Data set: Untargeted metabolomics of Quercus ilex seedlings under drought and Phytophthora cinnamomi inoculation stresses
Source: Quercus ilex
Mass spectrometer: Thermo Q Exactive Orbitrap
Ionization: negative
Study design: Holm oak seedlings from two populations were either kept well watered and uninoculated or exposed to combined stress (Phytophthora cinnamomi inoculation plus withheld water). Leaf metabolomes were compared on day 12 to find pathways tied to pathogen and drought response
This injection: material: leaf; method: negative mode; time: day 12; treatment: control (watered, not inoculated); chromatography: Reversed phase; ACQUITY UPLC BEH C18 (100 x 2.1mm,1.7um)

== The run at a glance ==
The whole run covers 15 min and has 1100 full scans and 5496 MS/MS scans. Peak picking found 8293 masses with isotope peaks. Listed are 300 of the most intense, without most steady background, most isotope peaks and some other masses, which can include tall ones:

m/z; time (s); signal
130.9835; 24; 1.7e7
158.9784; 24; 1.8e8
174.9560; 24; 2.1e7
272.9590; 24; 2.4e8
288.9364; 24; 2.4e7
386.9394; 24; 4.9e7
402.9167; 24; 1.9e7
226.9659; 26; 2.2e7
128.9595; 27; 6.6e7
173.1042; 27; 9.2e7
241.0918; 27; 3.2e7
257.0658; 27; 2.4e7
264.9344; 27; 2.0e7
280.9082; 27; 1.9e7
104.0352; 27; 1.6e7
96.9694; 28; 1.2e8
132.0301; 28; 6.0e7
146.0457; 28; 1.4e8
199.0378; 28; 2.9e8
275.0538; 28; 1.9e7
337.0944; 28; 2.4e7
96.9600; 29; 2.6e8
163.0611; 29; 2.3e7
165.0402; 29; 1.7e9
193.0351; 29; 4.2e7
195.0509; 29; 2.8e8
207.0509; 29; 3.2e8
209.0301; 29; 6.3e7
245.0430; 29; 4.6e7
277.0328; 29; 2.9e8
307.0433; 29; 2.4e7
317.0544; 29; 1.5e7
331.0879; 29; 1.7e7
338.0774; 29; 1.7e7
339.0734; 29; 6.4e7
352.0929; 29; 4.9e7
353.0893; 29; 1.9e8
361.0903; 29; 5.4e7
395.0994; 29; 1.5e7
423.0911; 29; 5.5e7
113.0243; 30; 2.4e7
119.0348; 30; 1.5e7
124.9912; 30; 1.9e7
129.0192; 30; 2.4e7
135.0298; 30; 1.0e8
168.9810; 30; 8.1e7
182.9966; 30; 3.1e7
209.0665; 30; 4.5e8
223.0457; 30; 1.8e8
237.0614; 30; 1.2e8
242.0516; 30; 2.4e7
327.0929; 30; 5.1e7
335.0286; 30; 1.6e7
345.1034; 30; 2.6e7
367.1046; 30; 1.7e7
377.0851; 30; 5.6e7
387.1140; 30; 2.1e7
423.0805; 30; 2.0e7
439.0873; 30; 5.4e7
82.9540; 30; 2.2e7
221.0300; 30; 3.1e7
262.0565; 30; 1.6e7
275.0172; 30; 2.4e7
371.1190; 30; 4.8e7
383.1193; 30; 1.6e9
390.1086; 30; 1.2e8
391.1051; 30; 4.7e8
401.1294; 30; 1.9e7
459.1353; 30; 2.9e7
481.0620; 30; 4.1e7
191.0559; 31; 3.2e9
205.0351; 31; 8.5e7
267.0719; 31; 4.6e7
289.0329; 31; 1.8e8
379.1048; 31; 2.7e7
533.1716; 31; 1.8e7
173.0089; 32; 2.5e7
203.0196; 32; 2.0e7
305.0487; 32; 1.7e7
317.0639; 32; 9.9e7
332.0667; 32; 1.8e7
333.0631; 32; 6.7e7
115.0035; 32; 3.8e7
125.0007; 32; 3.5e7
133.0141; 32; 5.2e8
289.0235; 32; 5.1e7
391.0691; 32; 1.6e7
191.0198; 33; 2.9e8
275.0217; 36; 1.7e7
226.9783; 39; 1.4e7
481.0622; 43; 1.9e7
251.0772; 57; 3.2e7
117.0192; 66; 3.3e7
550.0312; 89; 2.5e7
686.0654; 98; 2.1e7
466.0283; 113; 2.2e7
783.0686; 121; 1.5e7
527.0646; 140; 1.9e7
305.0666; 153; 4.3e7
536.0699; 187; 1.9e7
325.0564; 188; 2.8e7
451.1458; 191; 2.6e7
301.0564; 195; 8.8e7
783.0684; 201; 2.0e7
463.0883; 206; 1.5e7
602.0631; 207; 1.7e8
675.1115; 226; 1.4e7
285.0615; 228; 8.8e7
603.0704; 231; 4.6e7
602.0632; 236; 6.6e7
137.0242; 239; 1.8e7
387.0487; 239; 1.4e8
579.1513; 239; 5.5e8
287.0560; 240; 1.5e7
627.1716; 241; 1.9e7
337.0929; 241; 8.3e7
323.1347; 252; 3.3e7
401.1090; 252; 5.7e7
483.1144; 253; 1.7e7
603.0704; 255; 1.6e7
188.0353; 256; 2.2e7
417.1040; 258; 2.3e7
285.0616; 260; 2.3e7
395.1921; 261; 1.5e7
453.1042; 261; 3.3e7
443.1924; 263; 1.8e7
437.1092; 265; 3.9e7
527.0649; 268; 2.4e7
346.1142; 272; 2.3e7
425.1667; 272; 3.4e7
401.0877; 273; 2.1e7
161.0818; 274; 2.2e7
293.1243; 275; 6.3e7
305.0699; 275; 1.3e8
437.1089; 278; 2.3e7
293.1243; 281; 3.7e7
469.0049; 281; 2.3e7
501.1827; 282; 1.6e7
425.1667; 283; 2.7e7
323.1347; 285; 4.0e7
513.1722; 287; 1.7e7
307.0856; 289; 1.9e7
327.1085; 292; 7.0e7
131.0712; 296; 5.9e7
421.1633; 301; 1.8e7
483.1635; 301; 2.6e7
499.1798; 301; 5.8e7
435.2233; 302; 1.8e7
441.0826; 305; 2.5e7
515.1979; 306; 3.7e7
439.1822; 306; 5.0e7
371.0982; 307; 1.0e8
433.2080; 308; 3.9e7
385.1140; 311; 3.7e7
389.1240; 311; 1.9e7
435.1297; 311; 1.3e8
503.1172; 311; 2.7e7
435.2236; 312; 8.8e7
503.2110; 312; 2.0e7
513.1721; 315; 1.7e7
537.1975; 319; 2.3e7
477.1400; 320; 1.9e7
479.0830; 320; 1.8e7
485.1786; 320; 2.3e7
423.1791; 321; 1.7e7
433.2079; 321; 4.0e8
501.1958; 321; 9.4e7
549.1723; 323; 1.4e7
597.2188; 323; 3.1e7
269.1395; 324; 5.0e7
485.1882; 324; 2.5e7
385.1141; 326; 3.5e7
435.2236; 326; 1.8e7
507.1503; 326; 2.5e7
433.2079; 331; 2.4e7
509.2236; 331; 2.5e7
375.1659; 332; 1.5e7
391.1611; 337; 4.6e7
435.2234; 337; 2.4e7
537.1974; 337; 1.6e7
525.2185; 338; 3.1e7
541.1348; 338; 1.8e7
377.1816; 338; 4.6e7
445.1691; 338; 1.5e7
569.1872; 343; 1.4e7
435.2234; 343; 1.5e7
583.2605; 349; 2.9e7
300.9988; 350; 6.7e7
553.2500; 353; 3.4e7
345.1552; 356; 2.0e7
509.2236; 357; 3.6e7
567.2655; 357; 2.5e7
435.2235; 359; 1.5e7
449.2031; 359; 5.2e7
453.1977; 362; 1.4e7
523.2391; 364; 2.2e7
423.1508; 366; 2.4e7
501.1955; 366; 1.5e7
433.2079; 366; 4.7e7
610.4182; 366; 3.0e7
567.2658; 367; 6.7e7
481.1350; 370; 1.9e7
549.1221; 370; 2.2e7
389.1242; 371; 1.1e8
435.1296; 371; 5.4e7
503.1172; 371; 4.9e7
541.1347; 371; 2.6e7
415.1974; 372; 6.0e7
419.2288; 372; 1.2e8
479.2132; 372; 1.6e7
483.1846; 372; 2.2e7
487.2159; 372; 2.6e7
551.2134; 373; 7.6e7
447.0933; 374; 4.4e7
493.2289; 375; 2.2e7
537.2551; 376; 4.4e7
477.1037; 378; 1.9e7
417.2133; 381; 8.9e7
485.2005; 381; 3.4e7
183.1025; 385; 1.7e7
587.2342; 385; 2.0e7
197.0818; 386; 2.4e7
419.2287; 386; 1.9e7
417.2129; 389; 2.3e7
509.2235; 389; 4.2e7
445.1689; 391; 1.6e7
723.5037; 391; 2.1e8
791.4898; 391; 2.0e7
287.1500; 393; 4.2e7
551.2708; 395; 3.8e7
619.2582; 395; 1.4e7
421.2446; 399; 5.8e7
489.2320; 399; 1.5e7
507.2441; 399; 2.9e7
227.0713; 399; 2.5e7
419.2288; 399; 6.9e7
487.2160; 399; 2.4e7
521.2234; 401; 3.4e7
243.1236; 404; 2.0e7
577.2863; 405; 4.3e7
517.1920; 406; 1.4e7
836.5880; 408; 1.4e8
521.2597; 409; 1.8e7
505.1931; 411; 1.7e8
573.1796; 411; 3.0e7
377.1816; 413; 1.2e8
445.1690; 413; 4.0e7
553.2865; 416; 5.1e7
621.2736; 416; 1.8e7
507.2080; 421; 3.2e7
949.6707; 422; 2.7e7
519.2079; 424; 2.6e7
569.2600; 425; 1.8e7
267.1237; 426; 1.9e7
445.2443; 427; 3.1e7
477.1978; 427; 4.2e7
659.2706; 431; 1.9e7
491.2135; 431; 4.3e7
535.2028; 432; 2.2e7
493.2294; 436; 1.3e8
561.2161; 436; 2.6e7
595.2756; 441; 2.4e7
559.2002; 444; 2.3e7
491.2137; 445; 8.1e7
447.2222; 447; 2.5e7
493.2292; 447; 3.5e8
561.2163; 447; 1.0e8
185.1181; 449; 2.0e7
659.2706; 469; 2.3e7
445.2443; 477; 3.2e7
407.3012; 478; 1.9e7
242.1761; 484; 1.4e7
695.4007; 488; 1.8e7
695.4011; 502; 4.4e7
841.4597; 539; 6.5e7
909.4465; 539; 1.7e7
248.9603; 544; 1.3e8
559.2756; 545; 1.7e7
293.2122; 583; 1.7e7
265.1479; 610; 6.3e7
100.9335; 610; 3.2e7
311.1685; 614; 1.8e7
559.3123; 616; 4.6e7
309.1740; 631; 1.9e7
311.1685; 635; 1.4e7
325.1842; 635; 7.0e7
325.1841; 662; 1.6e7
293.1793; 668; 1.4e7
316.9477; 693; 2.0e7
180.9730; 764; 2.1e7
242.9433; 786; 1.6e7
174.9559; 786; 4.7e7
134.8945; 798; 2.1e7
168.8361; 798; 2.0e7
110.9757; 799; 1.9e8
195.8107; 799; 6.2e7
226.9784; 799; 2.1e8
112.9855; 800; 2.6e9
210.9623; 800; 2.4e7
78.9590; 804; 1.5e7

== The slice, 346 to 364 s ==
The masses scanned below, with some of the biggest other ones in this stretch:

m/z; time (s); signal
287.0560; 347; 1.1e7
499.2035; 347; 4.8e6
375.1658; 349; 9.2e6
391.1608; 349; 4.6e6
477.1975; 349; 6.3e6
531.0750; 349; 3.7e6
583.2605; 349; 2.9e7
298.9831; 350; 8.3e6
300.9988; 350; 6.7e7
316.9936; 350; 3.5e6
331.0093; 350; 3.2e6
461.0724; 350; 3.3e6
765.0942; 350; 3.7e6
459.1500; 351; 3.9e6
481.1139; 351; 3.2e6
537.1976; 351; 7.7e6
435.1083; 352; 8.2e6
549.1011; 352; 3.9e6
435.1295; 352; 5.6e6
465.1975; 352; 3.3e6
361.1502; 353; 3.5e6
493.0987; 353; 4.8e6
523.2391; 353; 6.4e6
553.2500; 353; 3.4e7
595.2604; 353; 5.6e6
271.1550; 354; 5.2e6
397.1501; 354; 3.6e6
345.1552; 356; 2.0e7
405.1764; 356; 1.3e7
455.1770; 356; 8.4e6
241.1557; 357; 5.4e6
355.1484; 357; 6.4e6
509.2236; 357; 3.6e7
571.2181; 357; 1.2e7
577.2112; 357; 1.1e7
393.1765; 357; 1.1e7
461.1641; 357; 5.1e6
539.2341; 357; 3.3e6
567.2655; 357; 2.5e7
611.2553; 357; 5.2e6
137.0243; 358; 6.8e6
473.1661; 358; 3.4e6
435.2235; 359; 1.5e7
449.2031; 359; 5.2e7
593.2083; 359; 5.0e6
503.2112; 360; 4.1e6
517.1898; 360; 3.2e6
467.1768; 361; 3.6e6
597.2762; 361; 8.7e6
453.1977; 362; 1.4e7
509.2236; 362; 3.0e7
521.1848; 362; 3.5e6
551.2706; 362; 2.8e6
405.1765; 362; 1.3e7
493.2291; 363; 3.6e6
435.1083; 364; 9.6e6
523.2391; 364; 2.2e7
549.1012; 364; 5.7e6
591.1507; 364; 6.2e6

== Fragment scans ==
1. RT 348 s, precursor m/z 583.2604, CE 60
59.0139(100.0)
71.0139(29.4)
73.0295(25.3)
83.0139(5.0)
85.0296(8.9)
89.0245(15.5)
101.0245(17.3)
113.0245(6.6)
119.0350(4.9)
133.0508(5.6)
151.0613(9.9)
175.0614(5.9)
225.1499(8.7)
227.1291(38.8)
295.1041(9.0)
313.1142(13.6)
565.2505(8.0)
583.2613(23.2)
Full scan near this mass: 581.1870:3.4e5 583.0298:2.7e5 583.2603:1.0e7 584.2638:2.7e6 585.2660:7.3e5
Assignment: Ion C25H43O15-, likely [M-H]- of C25H44O15; structure open. Estimated probability 0.99.
Peak formulas, by exact mass: 583.2613 = C25H43O15- (precursor) | 565.2505 = C25H41O14- (loss of H2O) | 313.1142 = C11H21O10- | 295.1041 = C11H19O9- | 227.1291 = C12H19O4- | 225.1499 = C13H21O3- | 175.0614 = C7H11O5- | 151.0613 = C5H11O5- | 133.0508 = C5H9O4- | 119.0350 = C4H7O4- | 113.0245 = C5H5O3- | 101.0245 = C4H5O3- | 89.0245 = C3H5O3- | 85.0296 = C4H5O2- | 83.0139 = C4H3O2- | 73.0295 = C3H5O2- | 71.0139 = C3H3O2- | 59.0139 = C2H3O2-

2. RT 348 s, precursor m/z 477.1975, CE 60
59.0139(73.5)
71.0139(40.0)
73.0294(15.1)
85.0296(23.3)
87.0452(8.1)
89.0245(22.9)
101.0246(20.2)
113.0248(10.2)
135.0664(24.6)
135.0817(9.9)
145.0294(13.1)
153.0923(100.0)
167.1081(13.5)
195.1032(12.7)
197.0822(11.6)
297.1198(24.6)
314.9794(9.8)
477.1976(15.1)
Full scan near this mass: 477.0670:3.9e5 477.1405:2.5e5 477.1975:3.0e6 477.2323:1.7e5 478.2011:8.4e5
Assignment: The ion is C21H33O12-. Estimated probability 1.00.
Peak formulas, by exact mass: 477.1976 = C21H33O12- (precursor) | 297.1198 = C11H21O9- | 197.0822 = C10H13O4- | 195.1032 = C11H15O3- | 167.1081 = C10H15O2- | 153.0923 = C9H13O2- | 145.0294 = C9H5O2- | 135.0817 = C9H11O- | 135.0664 = C5H11O4- | 113.0248 = C5H5O3- | 101.0246 = C4H5O3- | 89.0245 = C3H5O3- | 87.0452 = C4H7O2- | 85.0296 = C4H5O2- | 73.0294 = C3H5O2- | 71.0139 = C3H3O2- | 59.0139 = C2H3O2-

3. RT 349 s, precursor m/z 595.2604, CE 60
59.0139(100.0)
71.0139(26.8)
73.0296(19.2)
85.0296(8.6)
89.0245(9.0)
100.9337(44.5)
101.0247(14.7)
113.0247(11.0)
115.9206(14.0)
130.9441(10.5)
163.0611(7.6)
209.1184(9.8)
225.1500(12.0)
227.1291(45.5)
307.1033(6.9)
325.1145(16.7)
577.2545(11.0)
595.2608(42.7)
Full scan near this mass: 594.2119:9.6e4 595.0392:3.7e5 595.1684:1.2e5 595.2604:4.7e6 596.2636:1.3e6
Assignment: Ion C26H43O15-, likely [M-H]- of C26H44O15; structure open. Estimated probability 0.98.
Peak formulas, by exact mass: 595.2608 = C26H43O15- (precursor) | 325.1145 = C12H21O10- | 307.1033 = C12H19O9- | 227.1291 = C12H19O4- | 225.1500 = C13H21O3- | 209.1184 = C12H17O3- | 163.0611 = C6H11O5- | 113.0247 = C5H5O3- | 101.0247 = C4H5O3- | 89.0245 = C3H5O3- | 85.0296 = C4H5O2- | 73.0296 = C3H5O2- | 71.0139 = C3H3O2- | 59.0139 = C2H3O2-

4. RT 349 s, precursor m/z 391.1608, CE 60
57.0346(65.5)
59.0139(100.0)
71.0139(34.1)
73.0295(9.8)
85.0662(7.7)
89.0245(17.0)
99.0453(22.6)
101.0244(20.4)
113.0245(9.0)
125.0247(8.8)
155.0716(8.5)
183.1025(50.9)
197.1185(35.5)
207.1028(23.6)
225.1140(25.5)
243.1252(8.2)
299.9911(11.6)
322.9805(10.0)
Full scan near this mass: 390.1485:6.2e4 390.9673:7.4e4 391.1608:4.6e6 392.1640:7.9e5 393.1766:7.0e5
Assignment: The ion is C17H27O10-. Estimated probability 0.99.
Peak formulas, by exact mass: 225.1140 = C12H17O4- | 207.1028 = C12H15O3- | 197.1185 = C11H17O3- | 183.1025 = C10H15O3- | 155.0716 = C8H11O3- | 125.0247 = C6H5O3- | 113.0245 = C5H5O3- | 101.0244 = C4H5O3- | 99.0453 = C5H7O2- | 89.0245 = C3H5O3- | 85.0662 = C5H9O- | 73.0295 = C3H5O2- | 71.0139 = C3H3O2- | 59.0139 = C2H3O2- | 57.0346 = C3H5O-

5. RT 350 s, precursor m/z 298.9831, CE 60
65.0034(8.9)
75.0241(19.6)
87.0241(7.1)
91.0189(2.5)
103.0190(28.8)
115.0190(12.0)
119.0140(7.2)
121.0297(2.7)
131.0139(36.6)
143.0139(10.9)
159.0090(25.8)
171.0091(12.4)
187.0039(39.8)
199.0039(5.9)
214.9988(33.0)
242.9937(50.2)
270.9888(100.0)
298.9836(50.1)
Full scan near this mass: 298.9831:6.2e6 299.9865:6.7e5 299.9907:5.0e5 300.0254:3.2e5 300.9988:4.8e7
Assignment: Ion C14H3O8-, likely [M-H]- of C14H4O8; structure open.

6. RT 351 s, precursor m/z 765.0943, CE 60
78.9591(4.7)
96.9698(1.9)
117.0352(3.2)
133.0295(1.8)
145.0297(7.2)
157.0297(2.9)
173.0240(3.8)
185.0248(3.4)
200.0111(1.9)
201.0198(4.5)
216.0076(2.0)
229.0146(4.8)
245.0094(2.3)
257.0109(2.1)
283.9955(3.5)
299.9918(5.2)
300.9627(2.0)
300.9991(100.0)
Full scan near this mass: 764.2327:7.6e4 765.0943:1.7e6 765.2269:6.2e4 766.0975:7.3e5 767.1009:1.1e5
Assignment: Ion C35H25O20-, likely [M-H]- of C35H26O20; structure open. Estimated probability 0.92.
Peak formulas, by exact mass: 145.0297 = C9H5O2-

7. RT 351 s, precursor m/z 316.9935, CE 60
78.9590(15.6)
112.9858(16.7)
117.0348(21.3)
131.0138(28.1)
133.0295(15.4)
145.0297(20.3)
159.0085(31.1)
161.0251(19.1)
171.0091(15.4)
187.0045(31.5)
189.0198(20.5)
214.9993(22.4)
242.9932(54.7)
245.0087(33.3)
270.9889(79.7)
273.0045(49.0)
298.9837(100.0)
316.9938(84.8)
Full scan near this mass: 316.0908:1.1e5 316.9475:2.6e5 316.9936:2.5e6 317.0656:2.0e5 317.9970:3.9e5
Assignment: The ion is C14H5O9-. Estimated probability 1.00.

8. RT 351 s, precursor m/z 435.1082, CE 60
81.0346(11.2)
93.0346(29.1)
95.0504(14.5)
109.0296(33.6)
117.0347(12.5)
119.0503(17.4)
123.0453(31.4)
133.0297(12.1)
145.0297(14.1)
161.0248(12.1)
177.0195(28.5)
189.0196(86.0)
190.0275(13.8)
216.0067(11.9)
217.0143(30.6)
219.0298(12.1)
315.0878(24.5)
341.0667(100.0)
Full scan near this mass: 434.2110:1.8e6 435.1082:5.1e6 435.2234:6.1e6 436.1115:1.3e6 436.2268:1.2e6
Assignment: Ion C24H19O8-, likely [M-H]- of C24H20O8; structure open. Estimated probability 0.97. Likely class: Flavonoids.
Ranked candidates for C24H20O8 [M-H]-: 0.09 O=C1CC(c2ccc(O)cc2)c2c(O)cc3c(c2O1)CC(O)C(c1ccc(O)c(O)c1)O3 (in silico) | 0.08 O=C1CC(c2ccc(O)cc2)c2c(cc(O)c3c2OC(c2ccc(O)c(O)c2)C(O)C3)O1 | 0.83 something else
Peak formulas, by exact mass: 341.0667 = C18H13O7- (loss of C6H6O) | 315.0878 = C17H15O6- | 219.0298 = C11H7O5- | 190.0275 = C10H6O4-• | 177.0195 = C9H5O4- | 161.0248 = C9H5O3- | 145.0297 = C9H5O2- | 133.0297 = C8H5O2- | 123.0453 = C7H7O2- | 119.0503 = C8H7O- | 117.0347 = C8H5O- | 109.0296 = C6H5O2- | 95.0504 = C6H7O- | 93.0346 = C6H5O- | 81.0346 = C5H5O-

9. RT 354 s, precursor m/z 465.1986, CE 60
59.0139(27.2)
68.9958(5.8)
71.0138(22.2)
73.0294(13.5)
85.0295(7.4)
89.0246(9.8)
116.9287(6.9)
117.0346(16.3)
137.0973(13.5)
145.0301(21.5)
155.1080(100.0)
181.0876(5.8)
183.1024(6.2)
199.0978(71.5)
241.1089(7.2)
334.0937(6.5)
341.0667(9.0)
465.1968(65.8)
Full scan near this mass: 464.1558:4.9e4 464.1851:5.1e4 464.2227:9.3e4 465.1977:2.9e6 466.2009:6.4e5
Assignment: Candidate ion formulas, none certain: C21H29N4O8-, score 0.56; C20H33O12-, score 0.32. Assuming C21H29N4O8-: fragment formulas: 334.0937 C16H16NO7-, 199.0978 C10H15O4-, 183.1024 C10H15O3-, 181.0876 C10H13O3-, 155.1080 C9H15O2-, 145.0301 C9H5O2-, 137.0973 C9H13O-, 117.0346 C8H5O-, 89.0246 C3H5O3-, 85.0295 C4H5O2-, 73.0294 C3H5O2-, 71.0138 C3H3O2-, 59.0139 C2H3O2-.

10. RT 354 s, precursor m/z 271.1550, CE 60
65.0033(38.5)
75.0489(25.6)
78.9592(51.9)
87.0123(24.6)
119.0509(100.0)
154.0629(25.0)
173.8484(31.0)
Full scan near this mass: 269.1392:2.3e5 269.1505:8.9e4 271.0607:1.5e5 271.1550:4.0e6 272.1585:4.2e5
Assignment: Best ion formula, uncertain: C14H23O5-. Estimated probability 0.51.
Peak formulas, by exact mass: 154.0629 = C8H10O3-• | 119.0509 = C8H7O- | 65.0033 = C4HO-

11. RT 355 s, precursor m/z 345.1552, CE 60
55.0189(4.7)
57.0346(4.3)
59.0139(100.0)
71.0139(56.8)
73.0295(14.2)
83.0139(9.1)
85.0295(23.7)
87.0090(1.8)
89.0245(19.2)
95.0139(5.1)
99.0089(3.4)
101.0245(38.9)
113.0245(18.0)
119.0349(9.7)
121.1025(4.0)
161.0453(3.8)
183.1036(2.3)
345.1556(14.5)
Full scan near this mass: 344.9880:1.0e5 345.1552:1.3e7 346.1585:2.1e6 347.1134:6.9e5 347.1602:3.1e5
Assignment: Ion C16H25O8-, likely [M-H]- of C16H26O8; structure open. Estimated probability 0.99.
Peak formulas, by exact mass: 345.1556 = C16H25O8- (precursor) | 121.1025 = C9H13- | 119.0349 = C4H7O4- | 113.0245 = C5H5O3- | 101.0245 = C4H5O3- | 95.0139 = C5H3O2- | 89.0245 = C3H5O3- | 85.0295 = C4H5O2- | 83.0139 = C4H3O2- | 73.0295 = C3H5O2- | 71.0139 = C3H3O2- | 59.0139 = C2H3O2- | 57.0346 = C3H5O- | 55.0189 = C3H3O-

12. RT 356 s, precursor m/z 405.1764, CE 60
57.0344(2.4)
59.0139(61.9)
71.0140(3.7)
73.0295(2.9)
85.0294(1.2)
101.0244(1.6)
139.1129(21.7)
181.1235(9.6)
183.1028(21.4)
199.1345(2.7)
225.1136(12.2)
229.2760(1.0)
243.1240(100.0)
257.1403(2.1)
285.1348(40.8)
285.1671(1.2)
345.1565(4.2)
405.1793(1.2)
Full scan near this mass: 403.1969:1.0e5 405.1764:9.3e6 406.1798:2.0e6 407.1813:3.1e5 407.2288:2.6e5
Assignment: Ion C18H29O10-, likely [M-H]- of C18H30O10; structure open. Estimated probability 0.98.
Peak formulas, by exact mass: 405.1793 = C18H29O10- (precursor) | 345.1565 = C16H25O8- (loss of C2H4O2) | 285.1348 = C14H21O6- | 243.1240 = C12H19O5- | 225.1136 = C12H17O4- | 183.1028 = C10H15O3- | 181.1235 = C11H17O2- | 139.1129 = C9H15O- | 59.0139 = C2H3O2-

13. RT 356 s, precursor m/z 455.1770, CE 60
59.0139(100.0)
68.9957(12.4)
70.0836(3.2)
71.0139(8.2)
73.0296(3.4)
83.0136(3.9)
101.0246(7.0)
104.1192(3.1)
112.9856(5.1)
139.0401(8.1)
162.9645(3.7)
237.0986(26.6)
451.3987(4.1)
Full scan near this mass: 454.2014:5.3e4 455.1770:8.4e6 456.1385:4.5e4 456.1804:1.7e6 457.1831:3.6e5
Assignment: Best ion formula, uncertain: C18H31O13-. Estimated probability 0.79.
Peak formulas, by exact mass: 237.0986 = C9H17O7- | 139.0401 = C7H7O3- | 101.0246 = C4H5O3- | 71.0139 = C3H3O2- | 59.0139 = C2H3O2-

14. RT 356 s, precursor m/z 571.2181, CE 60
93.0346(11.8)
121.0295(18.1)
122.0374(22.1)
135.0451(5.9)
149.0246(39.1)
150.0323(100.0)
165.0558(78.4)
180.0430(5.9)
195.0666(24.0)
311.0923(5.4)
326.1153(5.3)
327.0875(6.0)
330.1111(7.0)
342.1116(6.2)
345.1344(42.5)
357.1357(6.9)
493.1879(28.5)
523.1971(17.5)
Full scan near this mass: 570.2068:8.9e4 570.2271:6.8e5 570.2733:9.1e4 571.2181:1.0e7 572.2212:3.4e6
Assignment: Ion C30H35O11-, likely [M-H]- of C30H36O11; structure open. Estimated probability 0.99.
Peak formulas, by exact mass: 523.1971 = C29H31O9- (loss of CH4O2) | 493.1879 = C28H29O8- (loss of C2H6O3) | 357.1357 = C20H21O6- | 345.1344 = C19H21O6- | 327.0875 = C18H15O6- | 311.0923 = C18H15O5- | 195.0666 = C10H11O4- | 165.0558 = C9H9O3- | 150.0323 = C8H6O3-• | 149.0246 = C8H5O3- | 135.0451 = C8H7O2- | 122.0374 = C7H6O2-• | 121.0295 = C7H5O2- | 93.0346 = C6H5O-

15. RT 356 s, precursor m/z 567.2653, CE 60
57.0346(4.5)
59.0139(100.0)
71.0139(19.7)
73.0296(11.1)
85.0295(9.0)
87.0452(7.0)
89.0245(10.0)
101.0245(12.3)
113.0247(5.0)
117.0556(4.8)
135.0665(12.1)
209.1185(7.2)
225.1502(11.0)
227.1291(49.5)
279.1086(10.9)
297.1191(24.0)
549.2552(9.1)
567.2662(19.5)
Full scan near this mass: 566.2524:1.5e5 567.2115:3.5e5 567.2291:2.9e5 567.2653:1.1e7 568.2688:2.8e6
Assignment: Ion C25H43O14-, likely [M-H]- of C25H44O14; structure open. Estimated probability 0.99.
Peak formulas, by exact mass: 567.2662 = C25H43O14- (precursor) | 549.2552 = C25H41O13- (loss of H2O) | 297.1191 = C11H21O9- | 279.1086 = C11H19O8- | 227.1291 = C12H19O4- | 225.1502 = C13H21O3- | 209.1185 = C12H17O3- | 135.0665 = C5H11O4- | 117.0556 = C5H9O3- | 113.0247 = C5H5O3- | 101.0245 = C4H5O3- | 89.0245 = C3H5O3- | 87.0452 = C4H7O2- | 85.0295 = C4H5O2- | 73.0296 = C3H5O2- | 71.0139 = C3H3O2- | 59.0139 = C2H3O2- | 57.0346 = C3H5O-

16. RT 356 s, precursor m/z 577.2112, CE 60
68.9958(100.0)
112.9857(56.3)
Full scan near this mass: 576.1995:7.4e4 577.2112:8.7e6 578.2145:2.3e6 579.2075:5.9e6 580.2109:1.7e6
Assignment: The ion is C23H38NaO15-. This ion alone may not settle the call. Estimated probability 0.97.
Peak formulas, by exact mass: 112.9857 = C2H2NaO4- | 68.9958 = CH2NaO2-

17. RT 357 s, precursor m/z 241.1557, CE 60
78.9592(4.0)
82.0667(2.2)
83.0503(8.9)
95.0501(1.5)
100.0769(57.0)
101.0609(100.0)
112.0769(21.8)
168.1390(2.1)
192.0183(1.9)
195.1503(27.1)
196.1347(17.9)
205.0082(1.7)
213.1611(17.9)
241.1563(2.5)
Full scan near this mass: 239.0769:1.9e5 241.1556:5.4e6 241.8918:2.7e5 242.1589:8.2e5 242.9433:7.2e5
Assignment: The ion is C12H21N2O3-. Estimated probability 0.97.
Peak formulas, by exact mass: 241.1563 = C12H21N2O3- (precursor) | 213.1611 = C11H21N2O2- (loss of CO) | 196.1347 = C11H18NO2- (loss of CH3NO) | 195.1503 = C11H19N2O- (loss of CH2O2) | 112.0769 = C6H10NO- | 101.0609 = C5H9O2- | 100.0769 = C5H10NO- | 83.0503 = C5H7O-

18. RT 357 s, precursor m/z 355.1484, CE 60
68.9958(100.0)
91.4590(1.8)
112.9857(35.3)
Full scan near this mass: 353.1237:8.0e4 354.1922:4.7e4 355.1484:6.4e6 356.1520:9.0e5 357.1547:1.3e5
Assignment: Ion C14H22F3N2O5-, likely [M+CF3COO]- of C12H22N2O3; structure open. This ion alone may not settle the call. Estimated probability 0.79.
Peak formulas, by exact mass: 112.9857 = C2F3O2- | 68.9958 = CF3-

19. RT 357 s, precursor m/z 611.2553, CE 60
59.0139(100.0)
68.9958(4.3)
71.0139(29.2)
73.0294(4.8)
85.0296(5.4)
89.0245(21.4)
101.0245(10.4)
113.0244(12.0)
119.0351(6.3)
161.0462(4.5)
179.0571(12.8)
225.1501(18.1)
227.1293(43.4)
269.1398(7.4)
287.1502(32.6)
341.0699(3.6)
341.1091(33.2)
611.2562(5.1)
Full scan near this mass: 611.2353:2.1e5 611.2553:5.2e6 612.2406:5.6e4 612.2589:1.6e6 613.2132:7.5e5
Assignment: Ion C26H43O16-, likely [M-H]- of C26H44O16; structure open. Estimated probability 0.96.
Peak formulas, by exact mass: 611.2562 = C26H43O16- (precursor) | 341.1091 = C12H21O11- | 287.1502 = C14H23O6- | 269.1398 = C14H21O5- | 227.1293 = C12H19O4- | 225.1501 = C13H21O3- | 179.0571 = C6H11O6- | 161.0462 = C6H9O5- | 119.0351 = C4H7O4- | 113.0244 = C5H5O3- | 101.0245 = C4H5O3- | 89.0245 = C3H5O3- | 85.0296 = C4H5O2- | 73.0294 = C3H5O2- | 71.0139 = C3H3O2- | 59.0139 = C2H3O2-

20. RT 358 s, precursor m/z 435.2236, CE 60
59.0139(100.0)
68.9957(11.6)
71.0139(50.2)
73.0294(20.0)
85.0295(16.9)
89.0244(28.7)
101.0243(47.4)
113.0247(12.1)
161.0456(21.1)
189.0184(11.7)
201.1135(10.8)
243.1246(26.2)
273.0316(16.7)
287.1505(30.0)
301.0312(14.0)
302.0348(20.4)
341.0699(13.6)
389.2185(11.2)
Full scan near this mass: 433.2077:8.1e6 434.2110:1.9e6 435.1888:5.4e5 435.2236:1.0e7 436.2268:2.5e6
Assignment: The ion is C20H35O10-. Estimated probability 0.99.
Peak formulas, by exact mass: 389.2185 = C19H33O8- (loss of CH2O2) | 287.1505 = C14H23O6- | 243.1246 = C12H19O5- | 201.1135 = C10H17O4- | 161.0456 = C6H9O5- | 113.0247 = C5H5O3- | 101.0243 = C4H5O3- | 89.0244 = C3H5O3- | 85.0295 = C4H5O2- | 73.0294 = C3H5O2- | 71.0139 = C3H3O2- | 59.0139 = C2H3O2-

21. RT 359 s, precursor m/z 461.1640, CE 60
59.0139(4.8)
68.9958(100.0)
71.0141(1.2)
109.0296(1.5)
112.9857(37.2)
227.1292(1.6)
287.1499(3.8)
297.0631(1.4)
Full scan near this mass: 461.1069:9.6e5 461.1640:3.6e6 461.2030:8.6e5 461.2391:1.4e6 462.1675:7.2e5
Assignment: Best ion formula, uncertain: C18H30NaO12-. This ion alone may not settle the call. Estimated probability 0.65.
Peak formulas, by exact mass: 112.9857 = C2H2NaO4- | 68.9958 = CH2NaO2- | 59.0139 = C2H3O2-

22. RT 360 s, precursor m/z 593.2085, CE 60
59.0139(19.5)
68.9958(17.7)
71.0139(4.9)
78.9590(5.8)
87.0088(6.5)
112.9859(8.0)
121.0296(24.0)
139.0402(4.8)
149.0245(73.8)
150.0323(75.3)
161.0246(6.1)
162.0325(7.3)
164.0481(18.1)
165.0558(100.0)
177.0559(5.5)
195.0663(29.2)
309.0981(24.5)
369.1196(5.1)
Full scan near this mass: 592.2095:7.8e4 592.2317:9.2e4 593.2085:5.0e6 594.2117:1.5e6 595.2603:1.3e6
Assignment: Best ion formula, uncertain: C25H37O16-. Estimated probability 0.76.
Peak formulas, by exact mass: 369.1196 = C17H21O9- | 309.0981 = C15H17O7- | 195.0663 = C10H11O4- | 177.0559 = C10H9O3- | 165.0558 = C9H9O3- | 164.0481 = C9H8O3-• | 161.0246 = C9H5O3- | 150.0323 = C8H6O3-• | 149.0245 = C8H5O3- | 139.0402 = C7H7O3- | 121.0296 = C7H5O2- | 87.0088 = C3H3O3- | 71.0139 = C3H3O2- | 59.0139 = C2H3O2-

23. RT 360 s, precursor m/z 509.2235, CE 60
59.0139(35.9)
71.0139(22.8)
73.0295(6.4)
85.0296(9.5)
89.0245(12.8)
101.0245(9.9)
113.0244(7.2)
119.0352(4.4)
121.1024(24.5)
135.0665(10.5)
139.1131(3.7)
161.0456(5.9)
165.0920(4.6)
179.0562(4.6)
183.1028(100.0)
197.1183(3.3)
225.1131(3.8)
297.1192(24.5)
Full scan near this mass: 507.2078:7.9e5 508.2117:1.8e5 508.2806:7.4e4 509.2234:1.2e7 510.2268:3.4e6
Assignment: The ion is C22H37O13-. Estimated probability 1.00.
Peak formulas, by exact mass: 297.1192 = C11H21O9- | 183.1028 = C10H15O3- | 179.0562 = C6H11O6- | 165.0920 = C10H13O2- | 161.0456 = C6H9O5- | 135.0665 = C5H11O4- | 121.1024 = C9H13- | 119.0352 = C4H7O4- | 113.0244 = C5H5O3- | 101.0245 = C4H5O3- | 89.0245 = C3H5O3- | 85.0296 = C4H5O2- | 73.0295 = C3H5O2- | 71.0139 = C3H3O2- | 59.0139 = C2H3O2-

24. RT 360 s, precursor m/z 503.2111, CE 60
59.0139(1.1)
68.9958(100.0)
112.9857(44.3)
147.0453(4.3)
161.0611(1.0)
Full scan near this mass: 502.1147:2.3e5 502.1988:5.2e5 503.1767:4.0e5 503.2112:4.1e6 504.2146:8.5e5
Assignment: Best ion formula, uncertain: C21H36NaO12-. This ion alone may not settle the call. Estimated probability 0.84.
Peak formulas, by exact mass: 147.0453 = C9H7O2- | 112.9857 = C2H2NaO4- | 68.9958 = CH2NaO2-

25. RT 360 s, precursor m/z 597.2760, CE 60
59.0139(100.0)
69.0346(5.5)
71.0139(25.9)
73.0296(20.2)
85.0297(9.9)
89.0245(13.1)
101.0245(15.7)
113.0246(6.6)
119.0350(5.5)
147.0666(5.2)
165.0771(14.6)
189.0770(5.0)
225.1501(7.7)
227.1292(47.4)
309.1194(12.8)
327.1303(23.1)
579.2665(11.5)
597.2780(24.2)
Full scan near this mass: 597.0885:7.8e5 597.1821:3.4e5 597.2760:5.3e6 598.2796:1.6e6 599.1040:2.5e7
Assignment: The ion is C26H45O15-. Estimated probability 1.00.
Peak formulas, by exact mass: 597.2780 = C26H45O15- (precursor) | 579.2665 = C26H43O14- (loss of H2O) | 327.1303 = C12H23O10- | 309.1194 = C12H21O9- | 227.1292 = C12H19O4- | 225.1501 = C13H21O3- | 189.0770 = C8H13O5- | 165.0771 = C6H13O5- | 147.0666 = C6H11O4- | 119.0350 = C4H7O4- | 113.0246 = C5H5O3- | 101.0245 = C4H5O3- | 89.0245 = C3H5O3- | 85.0297 = C4H5O2- | 73.0296 = C3H5O2- | 71.0139 = C3H3O2- | 69.0346 = C4H5O- | 59.0139 = C2H3O2-

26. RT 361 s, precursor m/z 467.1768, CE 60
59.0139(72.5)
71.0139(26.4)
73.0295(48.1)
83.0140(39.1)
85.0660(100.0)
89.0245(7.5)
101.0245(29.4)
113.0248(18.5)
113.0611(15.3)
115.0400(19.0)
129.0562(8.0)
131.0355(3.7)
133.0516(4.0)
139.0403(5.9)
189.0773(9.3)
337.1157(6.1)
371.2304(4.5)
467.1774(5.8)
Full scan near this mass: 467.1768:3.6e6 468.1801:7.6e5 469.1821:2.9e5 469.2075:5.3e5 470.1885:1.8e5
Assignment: The ion is C19H31O13-. Estimated probability 0.98.
Peak formulas, by exact mass: 467.1774 = C19H31O13- (precursor) | 189.0773 = C8H13O5- | 139.0403 = C7H7O3- | 129.0562 = C6H9O3- | 115.0400 = C5H7O3- | 113.0611 = C6H9O2- | 113.0248 = C5H5O3- | 101.0245 = C4H5O3- | 89.0245 = C3H5O3- | 85.0660 = C5H9O- | 83.0140 = C4H3O2- | 73.0295 = C3H5O2- | 71.0139 = C3H3O2- | 59.0139 = C2H3O2-

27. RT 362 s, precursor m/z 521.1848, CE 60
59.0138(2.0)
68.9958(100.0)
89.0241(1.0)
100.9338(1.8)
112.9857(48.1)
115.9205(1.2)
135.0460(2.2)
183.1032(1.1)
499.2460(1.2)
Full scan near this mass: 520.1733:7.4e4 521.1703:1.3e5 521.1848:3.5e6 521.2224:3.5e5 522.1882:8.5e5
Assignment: The ion is C20H34NaO14-. This ion alone may not settle the call. Estimated probability 0.91.
Peak formulas, by exact mass: 112.9857 = C2H2NaO4- | 68.9958 = CH2NaO2-

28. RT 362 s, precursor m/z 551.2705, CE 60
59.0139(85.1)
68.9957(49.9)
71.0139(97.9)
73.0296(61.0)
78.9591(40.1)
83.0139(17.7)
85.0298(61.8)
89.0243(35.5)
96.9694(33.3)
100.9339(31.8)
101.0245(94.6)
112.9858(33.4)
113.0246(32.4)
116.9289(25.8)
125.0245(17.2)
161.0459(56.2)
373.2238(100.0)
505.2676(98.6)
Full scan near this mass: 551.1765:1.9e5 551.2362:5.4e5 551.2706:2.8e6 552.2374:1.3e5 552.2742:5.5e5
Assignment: The ion is C25H43O13-. Estimated probability 1.00.
Peak formulas, by exact mass: 373.2238 = C19H33O7- | 161.0459 = C6H9O5- | 125.0245 = C6H5O3- | 113.0246 = C5H5O3- | 101.0245 = C4H5O3- | 89.0243 = C3H5O3- | 85.0298 = C4H5O2- | 83.0139 = C4H3O2- | 73.0296 = C3H5O2- | 71.0139 = C3H3O2- | 59.0139 = C2H3O2-

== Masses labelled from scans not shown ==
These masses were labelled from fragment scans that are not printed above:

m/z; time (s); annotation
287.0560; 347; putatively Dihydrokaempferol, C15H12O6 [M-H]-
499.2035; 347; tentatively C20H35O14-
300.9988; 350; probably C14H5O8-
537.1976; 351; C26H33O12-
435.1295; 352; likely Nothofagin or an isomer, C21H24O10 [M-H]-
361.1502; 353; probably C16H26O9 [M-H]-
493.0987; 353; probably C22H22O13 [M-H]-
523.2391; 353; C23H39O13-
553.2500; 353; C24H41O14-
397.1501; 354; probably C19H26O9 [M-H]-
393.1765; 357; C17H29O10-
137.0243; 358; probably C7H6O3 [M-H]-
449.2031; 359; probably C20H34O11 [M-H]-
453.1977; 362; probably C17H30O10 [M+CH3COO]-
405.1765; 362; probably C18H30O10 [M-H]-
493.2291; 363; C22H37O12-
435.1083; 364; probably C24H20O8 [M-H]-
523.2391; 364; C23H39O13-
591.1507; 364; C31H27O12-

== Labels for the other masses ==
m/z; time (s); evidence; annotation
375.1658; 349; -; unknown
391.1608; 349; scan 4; C17H27O10-
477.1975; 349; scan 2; C21H33O12-
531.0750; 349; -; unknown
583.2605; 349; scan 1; probably C25H44O15 [M-H]-
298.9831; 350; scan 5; probably C14H4O8 [M-H]-
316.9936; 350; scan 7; C14H5O9-
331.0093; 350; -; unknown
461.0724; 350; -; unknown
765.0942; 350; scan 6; probably C35H26O20 [M-H]-
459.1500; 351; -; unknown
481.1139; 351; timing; probably [M+HCOO]- of the molecule that gives 435.1083 (C24H20O8)
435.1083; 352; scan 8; probably C24H20O8 [M-H]-
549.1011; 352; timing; probably [M+CF3COO]- of the molecule that gives 435.1083 (C24H20O8)
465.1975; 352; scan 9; unknown
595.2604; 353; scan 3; probably C26H44O15 [M-H]-
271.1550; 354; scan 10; tentatively C14H23O5-
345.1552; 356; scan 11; probably C16H26O8 [M-H]-
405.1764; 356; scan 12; probably C18H30O10 [M-H]-
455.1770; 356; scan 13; tentatively C18H31O13-
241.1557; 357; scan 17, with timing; probably [M-H]- of the molecule that gives 355.1484 (C12H22N2O3)
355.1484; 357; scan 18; probably C12H22N2O3 [M+CF3COO]-
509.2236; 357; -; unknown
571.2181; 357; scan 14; probably C30H36O11 [M-H]-
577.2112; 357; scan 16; probably C23H38NaO15-
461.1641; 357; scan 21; tentatively C18H30NaO12-
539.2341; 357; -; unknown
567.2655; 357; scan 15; probably C25H44O14 [M-H]-
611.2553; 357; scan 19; probably C26H44O16 [M-H]-
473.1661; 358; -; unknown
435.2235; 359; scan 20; C20H35O10-
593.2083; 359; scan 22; tentatively C25H37O16-
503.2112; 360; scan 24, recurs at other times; tentatively C21H36NaO12- (perhaps background, or a peak's tail)
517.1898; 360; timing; probably [M-H+HCOONa]- of the molecule that gives 449.2031 (C20H34O11)
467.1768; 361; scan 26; C19H31O13-
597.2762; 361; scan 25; C26H45O15-
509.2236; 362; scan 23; C22H37O13-
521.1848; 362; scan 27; probably C20H34NaO14-
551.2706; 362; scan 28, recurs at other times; C25H43O13- (perhaps background, or a peak's tail)
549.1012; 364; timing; probably [M+CF3COO]- of the molecule that gives 435.1083 (C24H20O8)

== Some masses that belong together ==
- At 352 s, 3 masses probably come from one molecule, C24H20O8: 435.1083 [M-H]-, 481.1139 [M+HCOO]- and 549.1011 [M+CF3COO]-.
- At 357 s, 2 masses probably come from one molecule, C12H22N2O3: 355.1484 [M+CF3COO]- and 241.1557 [M-H]-.
- At 359 s, 2 masses probably come from one molecule, C20H34O11: 449.2031 [M-H]- and 517.1898 [M-H+HCOONa]-.
- At 364 s, 2 masses probably come from one molecule, C24H20O8: 435.1083 [M-H]- and 549.1012 [M+CF3COO]-.